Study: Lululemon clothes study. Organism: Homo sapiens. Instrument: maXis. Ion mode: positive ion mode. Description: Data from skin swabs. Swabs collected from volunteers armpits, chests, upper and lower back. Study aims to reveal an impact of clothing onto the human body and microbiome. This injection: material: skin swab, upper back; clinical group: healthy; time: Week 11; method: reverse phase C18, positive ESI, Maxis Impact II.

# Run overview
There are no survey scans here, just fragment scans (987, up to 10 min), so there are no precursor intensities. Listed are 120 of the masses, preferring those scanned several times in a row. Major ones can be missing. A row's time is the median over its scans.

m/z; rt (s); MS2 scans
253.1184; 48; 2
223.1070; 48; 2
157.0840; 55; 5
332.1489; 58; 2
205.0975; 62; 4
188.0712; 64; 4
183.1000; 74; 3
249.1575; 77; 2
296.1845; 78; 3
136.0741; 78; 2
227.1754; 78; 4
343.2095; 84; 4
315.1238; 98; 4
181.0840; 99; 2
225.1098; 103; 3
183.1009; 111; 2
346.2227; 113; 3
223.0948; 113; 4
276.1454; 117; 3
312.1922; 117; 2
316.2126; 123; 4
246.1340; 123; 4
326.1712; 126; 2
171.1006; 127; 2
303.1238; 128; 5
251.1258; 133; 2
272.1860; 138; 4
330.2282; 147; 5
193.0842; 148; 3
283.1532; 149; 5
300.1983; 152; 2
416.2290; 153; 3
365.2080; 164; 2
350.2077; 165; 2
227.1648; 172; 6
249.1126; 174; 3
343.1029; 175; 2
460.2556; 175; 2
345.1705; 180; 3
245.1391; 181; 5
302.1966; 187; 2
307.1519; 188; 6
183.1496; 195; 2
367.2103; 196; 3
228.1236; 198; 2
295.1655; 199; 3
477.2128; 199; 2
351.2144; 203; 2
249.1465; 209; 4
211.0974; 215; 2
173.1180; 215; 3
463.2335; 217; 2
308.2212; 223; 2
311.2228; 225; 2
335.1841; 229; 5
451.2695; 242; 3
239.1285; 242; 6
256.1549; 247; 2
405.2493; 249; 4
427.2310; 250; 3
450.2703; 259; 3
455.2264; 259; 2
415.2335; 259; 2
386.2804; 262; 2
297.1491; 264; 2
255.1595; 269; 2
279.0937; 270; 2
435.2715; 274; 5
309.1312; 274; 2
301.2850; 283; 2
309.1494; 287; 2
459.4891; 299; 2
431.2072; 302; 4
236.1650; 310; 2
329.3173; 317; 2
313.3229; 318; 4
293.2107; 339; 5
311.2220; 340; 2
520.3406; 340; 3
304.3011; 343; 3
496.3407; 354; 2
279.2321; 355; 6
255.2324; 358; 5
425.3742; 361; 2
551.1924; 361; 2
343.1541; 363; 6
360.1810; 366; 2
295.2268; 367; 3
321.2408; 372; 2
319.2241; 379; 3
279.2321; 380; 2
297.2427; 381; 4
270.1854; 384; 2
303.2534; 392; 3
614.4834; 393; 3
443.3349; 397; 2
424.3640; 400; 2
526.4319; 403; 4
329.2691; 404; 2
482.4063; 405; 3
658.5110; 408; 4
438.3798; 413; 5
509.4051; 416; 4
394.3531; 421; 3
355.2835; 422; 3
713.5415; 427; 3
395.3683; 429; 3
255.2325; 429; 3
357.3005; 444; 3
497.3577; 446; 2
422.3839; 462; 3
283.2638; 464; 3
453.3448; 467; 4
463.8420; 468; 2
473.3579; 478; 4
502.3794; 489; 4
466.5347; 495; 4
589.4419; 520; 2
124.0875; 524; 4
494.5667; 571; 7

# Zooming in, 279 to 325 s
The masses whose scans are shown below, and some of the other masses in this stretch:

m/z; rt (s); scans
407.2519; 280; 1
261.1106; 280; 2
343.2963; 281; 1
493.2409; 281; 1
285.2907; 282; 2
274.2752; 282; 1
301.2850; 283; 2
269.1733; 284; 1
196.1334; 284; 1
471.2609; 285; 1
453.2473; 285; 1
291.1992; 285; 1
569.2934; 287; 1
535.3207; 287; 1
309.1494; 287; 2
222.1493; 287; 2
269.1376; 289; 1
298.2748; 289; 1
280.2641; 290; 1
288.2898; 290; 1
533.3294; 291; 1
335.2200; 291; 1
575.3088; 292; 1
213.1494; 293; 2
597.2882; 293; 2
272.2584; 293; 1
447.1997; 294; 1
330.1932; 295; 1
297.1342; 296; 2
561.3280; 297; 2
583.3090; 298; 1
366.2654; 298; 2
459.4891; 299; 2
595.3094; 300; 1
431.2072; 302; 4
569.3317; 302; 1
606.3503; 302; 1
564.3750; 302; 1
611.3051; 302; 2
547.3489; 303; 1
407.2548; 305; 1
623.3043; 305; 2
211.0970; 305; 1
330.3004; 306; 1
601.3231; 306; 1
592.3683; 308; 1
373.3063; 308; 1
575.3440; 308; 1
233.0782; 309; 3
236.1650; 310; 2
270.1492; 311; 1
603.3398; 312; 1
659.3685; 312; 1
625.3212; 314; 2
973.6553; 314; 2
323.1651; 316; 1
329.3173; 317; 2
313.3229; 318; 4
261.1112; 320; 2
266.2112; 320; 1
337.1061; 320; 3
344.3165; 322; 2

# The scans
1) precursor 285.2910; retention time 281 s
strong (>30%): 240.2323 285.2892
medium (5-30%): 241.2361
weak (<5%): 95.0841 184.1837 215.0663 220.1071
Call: C17H37N2O+; most likely C17H36N2O as [M+H]+. No structure assigned. This scan alone may not settle the call.
Annotated peaks:
m/z 95.0841 C7H11+
m/z 240.2323 C15H30NO+ (C2H7N lost)
m/z 285.2892 precursor
Candidates for C17H36N2O [M+H]+, with the chance of each:
N-[2-(dimethylamino)ethyl]tridecanamide, CCCCCCCCCCCCC(=O)NCCN(C)C (6%)
N-[3-(Dimethylamino)propyl]dodecanamide, CCCCCCCCCCCC(=O)NCCCN(C)C (4%)
N-[3-(ethylamino)propyl]dodecanamide, CCCCCCCCCCCC(=O)NCCCNCC (4%)
not listed (86%)

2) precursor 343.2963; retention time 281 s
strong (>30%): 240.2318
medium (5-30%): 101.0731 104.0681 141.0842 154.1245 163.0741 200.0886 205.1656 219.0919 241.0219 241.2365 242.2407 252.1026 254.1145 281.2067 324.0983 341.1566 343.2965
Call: Best ion formula, uncertain: C19H39N2O3+. Likely class: Carboxylic acids and derivatives.
Annotated peaks:
m/z 154.1245 C9H16NO+ (C10H23NO2 lost)
m/z 163.0741 C10H11O2+
m/z 240.2318 C15H30NO+ (C4H9NO2 lost)
m/z 343.2965 precursor

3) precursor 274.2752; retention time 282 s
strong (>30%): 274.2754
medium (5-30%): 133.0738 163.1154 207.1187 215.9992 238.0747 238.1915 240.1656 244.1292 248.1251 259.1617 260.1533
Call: Best ion formula, uncertain: C16H36NO2+. This scan alone may not settle the call. Much of the strong signal is not assigned to this ion.

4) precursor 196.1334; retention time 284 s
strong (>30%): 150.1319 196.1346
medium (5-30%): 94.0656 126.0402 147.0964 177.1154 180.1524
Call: Best ion formula, uncertain: C11H18NO2+.

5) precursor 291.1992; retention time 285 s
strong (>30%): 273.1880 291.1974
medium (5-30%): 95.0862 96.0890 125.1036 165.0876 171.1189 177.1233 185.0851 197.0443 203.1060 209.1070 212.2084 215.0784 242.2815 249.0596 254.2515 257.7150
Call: C15H31O3S+; most likely C15H30O3S as [M+H]+. No structure assigned. This scan alone may not settle the call.
Annotated peaks:
m/z 95.0862 C7H11+
m/z 171.1189 C10H19S+ (C5H12O3 lost)
m/z 273.1880 C15H29O2S+ (H2O lost)
m/z 291.1974 precursor

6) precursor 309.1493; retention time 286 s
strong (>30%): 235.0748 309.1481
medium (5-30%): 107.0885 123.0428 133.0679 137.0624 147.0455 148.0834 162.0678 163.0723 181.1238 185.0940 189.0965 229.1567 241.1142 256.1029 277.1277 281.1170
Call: Best ion formula, uncertain: C20H21O3+. This scan alone may not settle the call.

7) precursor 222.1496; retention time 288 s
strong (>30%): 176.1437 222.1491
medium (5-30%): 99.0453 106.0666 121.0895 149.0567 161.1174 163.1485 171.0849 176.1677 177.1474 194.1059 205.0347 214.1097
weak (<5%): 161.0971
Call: Best ion formula, uncertain: C13H20NO2+.
Annotated peaks:
m/z 99.0453 C5H7O2+ (C8H13N lost)
m/z 106.0666 C7H8N+ (C6H12O2 lost)
m/z 161.0971 C11H13O+ (C2H7NO lost)
m/z 163.1485 C12H19+ (CHNO2 lost)
m/z 176.1437 C12H18N+ (CH2O2 lost)
m/z 222.1491 precursor

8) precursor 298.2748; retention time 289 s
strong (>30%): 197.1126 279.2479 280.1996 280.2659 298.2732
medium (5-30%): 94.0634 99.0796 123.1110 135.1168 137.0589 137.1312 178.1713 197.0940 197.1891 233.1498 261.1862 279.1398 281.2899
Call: Best ion formula, uncertain: C18H36NO2+.

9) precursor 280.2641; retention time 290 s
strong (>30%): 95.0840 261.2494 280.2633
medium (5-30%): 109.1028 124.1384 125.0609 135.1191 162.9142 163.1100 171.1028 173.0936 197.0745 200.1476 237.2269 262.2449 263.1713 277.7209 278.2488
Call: Best ion formula, uncertain: C18H34NO+. Much of the strong signal is not assigned to this ion.

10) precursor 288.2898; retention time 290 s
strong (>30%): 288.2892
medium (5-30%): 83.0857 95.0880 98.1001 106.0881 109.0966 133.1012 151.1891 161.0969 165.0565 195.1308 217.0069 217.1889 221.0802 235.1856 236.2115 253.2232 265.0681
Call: Best ion formula, uncertain: C17H38NO2+. This scan alone may not settle the call.

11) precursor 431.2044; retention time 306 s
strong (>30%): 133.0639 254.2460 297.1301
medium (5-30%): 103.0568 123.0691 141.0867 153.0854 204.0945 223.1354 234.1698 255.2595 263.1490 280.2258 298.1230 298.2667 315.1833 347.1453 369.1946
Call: Composition C24H31O7+; not identified further. This scan alone may not settle the call. Much of the strong signal is not assigned to this ion.

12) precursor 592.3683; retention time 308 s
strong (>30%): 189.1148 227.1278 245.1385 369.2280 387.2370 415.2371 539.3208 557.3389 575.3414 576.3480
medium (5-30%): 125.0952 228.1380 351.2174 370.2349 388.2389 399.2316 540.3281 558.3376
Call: Composition C29H54NO11+; not identified further. This scan alone may not settle the call.
Annotated peaks:
m/z 125.0952 C8H13O+
m/z 227.1278 C12H19O4+
m/z 228.1380 C15H18NO+
m/z 245.1385 C12H21O5+
m/z 369.2280 C20H33O6+
m/z 387.2370 C20H35O7+
m/z 415.2371 C21H35O8+ (C8H19NO3 lost)
m/z 539.3208 C29H47O9+ (2 H2O + NH3 lost)
m/z 557.3389 C29H49O10+ (H2O + NH3 lost)
m/z 575.3414 C29H51O11+ (NH3 lost)

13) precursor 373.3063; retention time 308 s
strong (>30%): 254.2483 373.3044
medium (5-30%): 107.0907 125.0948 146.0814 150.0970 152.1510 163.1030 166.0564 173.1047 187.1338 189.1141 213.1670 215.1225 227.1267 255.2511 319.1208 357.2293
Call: C20H41N2O4+; most likely C20H40N2O4 as [M+H]+. No structure assigned.
Annotated peaks:
m/z 125.0948 C8H13O+
m/z 146.0814 C6H12NO3+
m/z 187.1338 C10H19O3+ (C10H22N2O lost)
m/z 189.1141 C9H17O4+ (C11H24N2 lost)
m/z 254.2483 C16H32NO+ (C4H9NO3 lost)
m/z 373.3044 precursor
Candidates for C20H40N2O4 [M+H]+, with the chance of each:
CCCCCCCCCCCCCC(=O)NCCN(CCO)CC(=O)O (38%)
CCCCCCCCCCCC(=O)N(CC)CCN(CCO)CC(=O)O (5%)
CCCCCCCCCCCCCC(=O)NCCN(CC(=O)O)C(C)O (3%)
not listed (54%)

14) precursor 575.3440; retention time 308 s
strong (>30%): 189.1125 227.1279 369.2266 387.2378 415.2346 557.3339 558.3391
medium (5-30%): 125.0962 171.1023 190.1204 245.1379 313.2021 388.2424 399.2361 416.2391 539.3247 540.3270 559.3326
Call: Best ion formula, uncertain: C29H51O11+.
Annotated peaks:
m/z 125.0962 C8H13O+
m/z 171.1023 C9H15O3+
m/z 189.1125 C9H17O4+
m/z 227.1279 C12H19O4+
m/z 245.1379 C12H21O5+
m/z 313.2021 C17H29O5+
m/z 369.2266 C20H33O6+
m/z 387.2378 C20H35O7+ (C9H16O4 lost)
m/z 399.2361 C21H35O7+ (C8H16O4 lost)
m/z 415.2346 C21H35O8+ (C8H16O3 lost)
m/z 539.3247 C29H47O9+ (2 H2O lost)
m/z 557.3339 C29H49O10+ (H2O lost)

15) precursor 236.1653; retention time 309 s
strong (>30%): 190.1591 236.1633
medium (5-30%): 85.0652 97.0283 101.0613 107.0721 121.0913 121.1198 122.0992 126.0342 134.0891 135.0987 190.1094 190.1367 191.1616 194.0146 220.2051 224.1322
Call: Best ion formula, uncertain: C14H22NO2+.
Annotated peaks:
m/z 85.0652 C5H9O+ (C9H13NO lost)
m/z 97.0283 C5H5O2+ (C9H17N lost)
m/z 101.0613 C5H9O2+ (C9H13N lost)
m/z 190.1591 C13H20N+ (CH2O2 lost)
m/z 236.1633 precursor

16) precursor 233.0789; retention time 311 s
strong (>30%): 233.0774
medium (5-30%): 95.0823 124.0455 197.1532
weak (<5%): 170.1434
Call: Best ion formula, uncertain: C11H14NaO4+. This scan alone may not settle the call.

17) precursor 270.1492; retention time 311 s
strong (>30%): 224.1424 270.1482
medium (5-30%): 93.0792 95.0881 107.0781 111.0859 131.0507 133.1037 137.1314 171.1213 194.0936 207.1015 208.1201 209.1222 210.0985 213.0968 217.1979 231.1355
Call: C17H20NO2+; most likely C17H19NO2 as [M+H]+. No structure assigned.

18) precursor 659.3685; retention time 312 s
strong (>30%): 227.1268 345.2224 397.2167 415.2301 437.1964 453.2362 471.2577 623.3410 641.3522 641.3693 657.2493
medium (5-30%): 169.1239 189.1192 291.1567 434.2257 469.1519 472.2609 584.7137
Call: Best ion formula, uncertain: C33H55O13+. This scan alone may not settle the call.
Annotated peaks:
m/z 169.1239 C10H17O2+
m/z 227.1268 C12H19O4+
m/z 291.1567 C17H23O4+
m/z 345.2224 C25H29O+
m/z 415.2301 C21H35O8+
m/z 453.2362 C20H37O11+
m/z 471.2577 C24H39O9+ (C9H16O4 lost)
m/z 623.3410 C33H51O11+ (2 H2O lost)
m/z 641.3522 C33H53O12+ (H2O lost)

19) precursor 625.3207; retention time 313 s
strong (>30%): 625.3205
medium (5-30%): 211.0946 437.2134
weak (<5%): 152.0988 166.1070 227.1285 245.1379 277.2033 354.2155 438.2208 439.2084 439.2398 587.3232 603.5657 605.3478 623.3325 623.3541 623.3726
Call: Best ion formula, uncertain: C30H50NaO12+.
Annotated peaks:
m/z 227.1285 C12H19O4+
m/z 277.2033 C14H29O5+
m/z 625.3205 precursor

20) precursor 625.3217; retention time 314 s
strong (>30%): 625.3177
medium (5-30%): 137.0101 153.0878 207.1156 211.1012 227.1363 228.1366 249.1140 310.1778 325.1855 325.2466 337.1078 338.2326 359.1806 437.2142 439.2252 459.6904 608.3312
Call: Best ion formula, uncertain: C30H50NaO12+.
Annotated peaks:
m/z 153.0878 C7H14NaO2+
m/z 249.1140 C14H17O4+
m/z 325.1855 C14H29O8+
m/z 325.2466 C21H34NaO+
m/z 359.1806 C19H28NaO5+
m/z 625.3177 precursor

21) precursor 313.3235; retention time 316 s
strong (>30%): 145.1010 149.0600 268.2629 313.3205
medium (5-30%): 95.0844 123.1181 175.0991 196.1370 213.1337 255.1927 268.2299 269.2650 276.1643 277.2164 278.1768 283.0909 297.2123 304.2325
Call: Best ion formula, uncertain: C19H41N2O+. This scan alone may not settle the call. Much of the strong signal is not assigned to this ion.

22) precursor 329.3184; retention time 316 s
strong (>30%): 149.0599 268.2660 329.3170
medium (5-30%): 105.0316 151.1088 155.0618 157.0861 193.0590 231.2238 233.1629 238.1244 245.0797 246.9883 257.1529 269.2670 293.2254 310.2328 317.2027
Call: Best ion formula, uncertain: C19H41N2O2+. This scan alone may not settle the call. Much of the strong signal is not assigned to this ion.

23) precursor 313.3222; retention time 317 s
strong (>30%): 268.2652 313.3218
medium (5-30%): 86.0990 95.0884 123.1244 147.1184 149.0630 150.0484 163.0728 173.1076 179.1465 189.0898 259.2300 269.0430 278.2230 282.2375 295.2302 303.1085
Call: Composition C19H41N2O+; not identified further. This scan alone may not settle the call.

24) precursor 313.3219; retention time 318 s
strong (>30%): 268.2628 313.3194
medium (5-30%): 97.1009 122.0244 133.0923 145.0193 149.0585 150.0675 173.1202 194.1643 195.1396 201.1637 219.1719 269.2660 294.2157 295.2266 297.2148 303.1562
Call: Best ion formula, uncertain: C19H41N2O+. This scan alone may not settle the call.

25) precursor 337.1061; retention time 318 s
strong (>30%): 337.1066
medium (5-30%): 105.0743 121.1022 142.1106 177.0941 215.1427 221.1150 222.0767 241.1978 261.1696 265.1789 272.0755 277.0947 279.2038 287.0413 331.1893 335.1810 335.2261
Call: Best ion formula, uncertain: C18H18NaO5+. This ion alone may not settle the call.

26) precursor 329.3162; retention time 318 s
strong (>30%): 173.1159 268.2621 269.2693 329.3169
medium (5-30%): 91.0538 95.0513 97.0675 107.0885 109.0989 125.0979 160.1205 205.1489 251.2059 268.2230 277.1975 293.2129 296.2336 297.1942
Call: Composition C19H41N2O2+; not identified further. This scan alone may not settle the call. Much of the strong signal is not assigned to this ion.

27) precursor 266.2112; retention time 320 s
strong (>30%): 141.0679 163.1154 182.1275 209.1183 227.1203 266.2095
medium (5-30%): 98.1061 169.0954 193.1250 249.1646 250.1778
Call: Best ion formula, uncertain: C14H29NNaO2+. This ion alone may not settle the call.

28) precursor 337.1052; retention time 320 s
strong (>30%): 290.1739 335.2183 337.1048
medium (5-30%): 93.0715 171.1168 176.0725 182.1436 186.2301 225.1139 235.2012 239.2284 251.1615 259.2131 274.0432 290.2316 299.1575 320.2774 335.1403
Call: Best ion formula, uncertain: C18H18NaO5+. This ion alone may not settle the call. Much of the strong signal is not assigned to this ion.

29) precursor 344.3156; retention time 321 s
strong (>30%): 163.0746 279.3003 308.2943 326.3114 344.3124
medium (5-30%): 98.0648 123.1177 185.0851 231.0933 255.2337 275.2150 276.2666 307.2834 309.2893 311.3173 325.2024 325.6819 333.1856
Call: Best ion formula, uncertain: C20H42NO3+. Much of the strong signal is not assigned to this ion.

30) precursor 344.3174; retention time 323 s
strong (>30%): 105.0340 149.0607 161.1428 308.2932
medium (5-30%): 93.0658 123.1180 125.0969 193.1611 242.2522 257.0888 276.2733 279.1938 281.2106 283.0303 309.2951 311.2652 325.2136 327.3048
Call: Composition C20H42NO3+; not identified further. This scan alone may not settle the call. Much of the strong signal is not assigned to this ion.

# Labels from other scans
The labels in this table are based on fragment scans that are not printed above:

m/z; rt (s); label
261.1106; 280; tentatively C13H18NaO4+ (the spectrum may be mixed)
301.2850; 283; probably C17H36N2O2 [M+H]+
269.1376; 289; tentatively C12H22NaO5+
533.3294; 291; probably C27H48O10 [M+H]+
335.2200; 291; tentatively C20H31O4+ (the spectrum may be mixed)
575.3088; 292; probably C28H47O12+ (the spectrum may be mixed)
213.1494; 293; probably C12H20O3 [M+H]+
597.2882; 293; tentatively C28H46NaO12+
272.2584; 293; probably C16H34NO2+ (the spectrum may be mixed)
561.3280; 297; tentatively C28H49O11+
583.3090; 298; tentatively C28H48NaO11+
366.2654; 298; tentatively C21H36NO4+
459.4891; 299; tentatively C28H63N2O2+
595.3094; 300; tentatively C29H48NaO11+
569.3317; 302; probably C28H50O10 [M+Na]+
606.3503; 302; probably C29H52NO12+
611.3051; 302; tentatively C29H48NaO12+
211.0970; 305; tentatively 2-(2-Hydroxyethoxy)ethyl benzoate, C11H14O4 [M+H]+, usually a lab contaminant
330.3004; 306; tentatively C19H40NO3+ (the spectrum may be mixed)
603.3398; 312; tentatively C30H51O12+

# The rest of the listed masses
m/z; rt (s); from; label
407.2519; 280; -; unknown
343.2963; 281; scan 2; tentatively C19H39N2O3+
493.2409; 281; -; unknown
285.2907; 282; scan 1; probably C17H36N2O [M+H]+
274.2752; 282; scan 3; tentatively C16H36NO2+ (the spectrum may be mixed)
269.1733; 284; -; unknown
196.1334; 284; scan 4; tentatively C11H18NO2+
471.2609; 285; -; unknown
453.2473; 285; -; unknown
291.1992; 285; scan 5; probably C15H30O3S [M+H]+
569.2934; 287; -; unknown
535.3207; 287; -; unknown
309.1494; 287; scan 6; tentatively C20H21O3+
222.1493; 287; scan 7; tentatively C13H20NO2+
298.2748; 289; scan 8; tentatively C18H36NO2+
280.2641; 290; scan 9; tentatively C18H34NO+ (the spectrum may be mixed)
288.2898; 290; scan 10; tentatively C17H38NO2+
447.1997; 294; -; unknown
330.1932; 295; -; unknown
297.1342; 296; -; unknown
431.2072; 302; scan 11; probably C24H31O7+ (the spectrum may be mixed)
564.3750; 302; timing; probably [M+NH4]+ of the molecule that gives 569.3317 (C28H50O10)
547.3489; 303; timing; probably [M+H]+ of the molecule that gives 569.3317 (C28H50O10)
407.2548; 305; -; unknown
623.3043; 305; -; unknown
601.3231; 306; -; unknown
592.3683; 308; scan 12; probably C29H54NO11+
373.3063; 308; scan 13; probably C20H40N2O4 [M+H]+
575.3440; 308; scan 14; tentatively C29H51O11+
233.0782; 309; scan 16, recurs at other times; tentatively C11H14NaO4+ (perhaps background, or a peak's tail)
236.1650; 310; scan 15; tentatively C14H22NO2+
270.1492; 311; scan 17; probably C17H19NO2 [M+H]+
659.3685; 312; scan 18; tentatively C33H55O13+
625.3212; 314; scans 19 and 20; tentatively C30H50NaO12+
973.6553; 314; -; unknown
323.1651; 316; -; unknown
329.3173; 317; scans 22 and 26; tentatively C19H41N2O2+ (the spectrum may be mixed)
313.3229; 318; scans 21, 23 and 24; tentatively C19H41N2O+ (the spectrum may be mixed)
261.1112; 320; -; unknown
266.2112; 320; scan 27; tentatively C14H29NNaO2+
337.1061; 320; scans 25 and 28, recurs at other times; tentatively C18H18NaO5+ (perhaps background, or a peak's tail)
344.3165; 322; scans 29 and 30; tentatively C20H42NO3+ (the spectrum may be mixed)

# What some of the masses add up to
- At 302 s, 3 masses probably come from one molecule, C28H50O10: 569.3317 [M+Na]+, 547.3489 [M+H]+ and 564.3750 [M+NH4]+.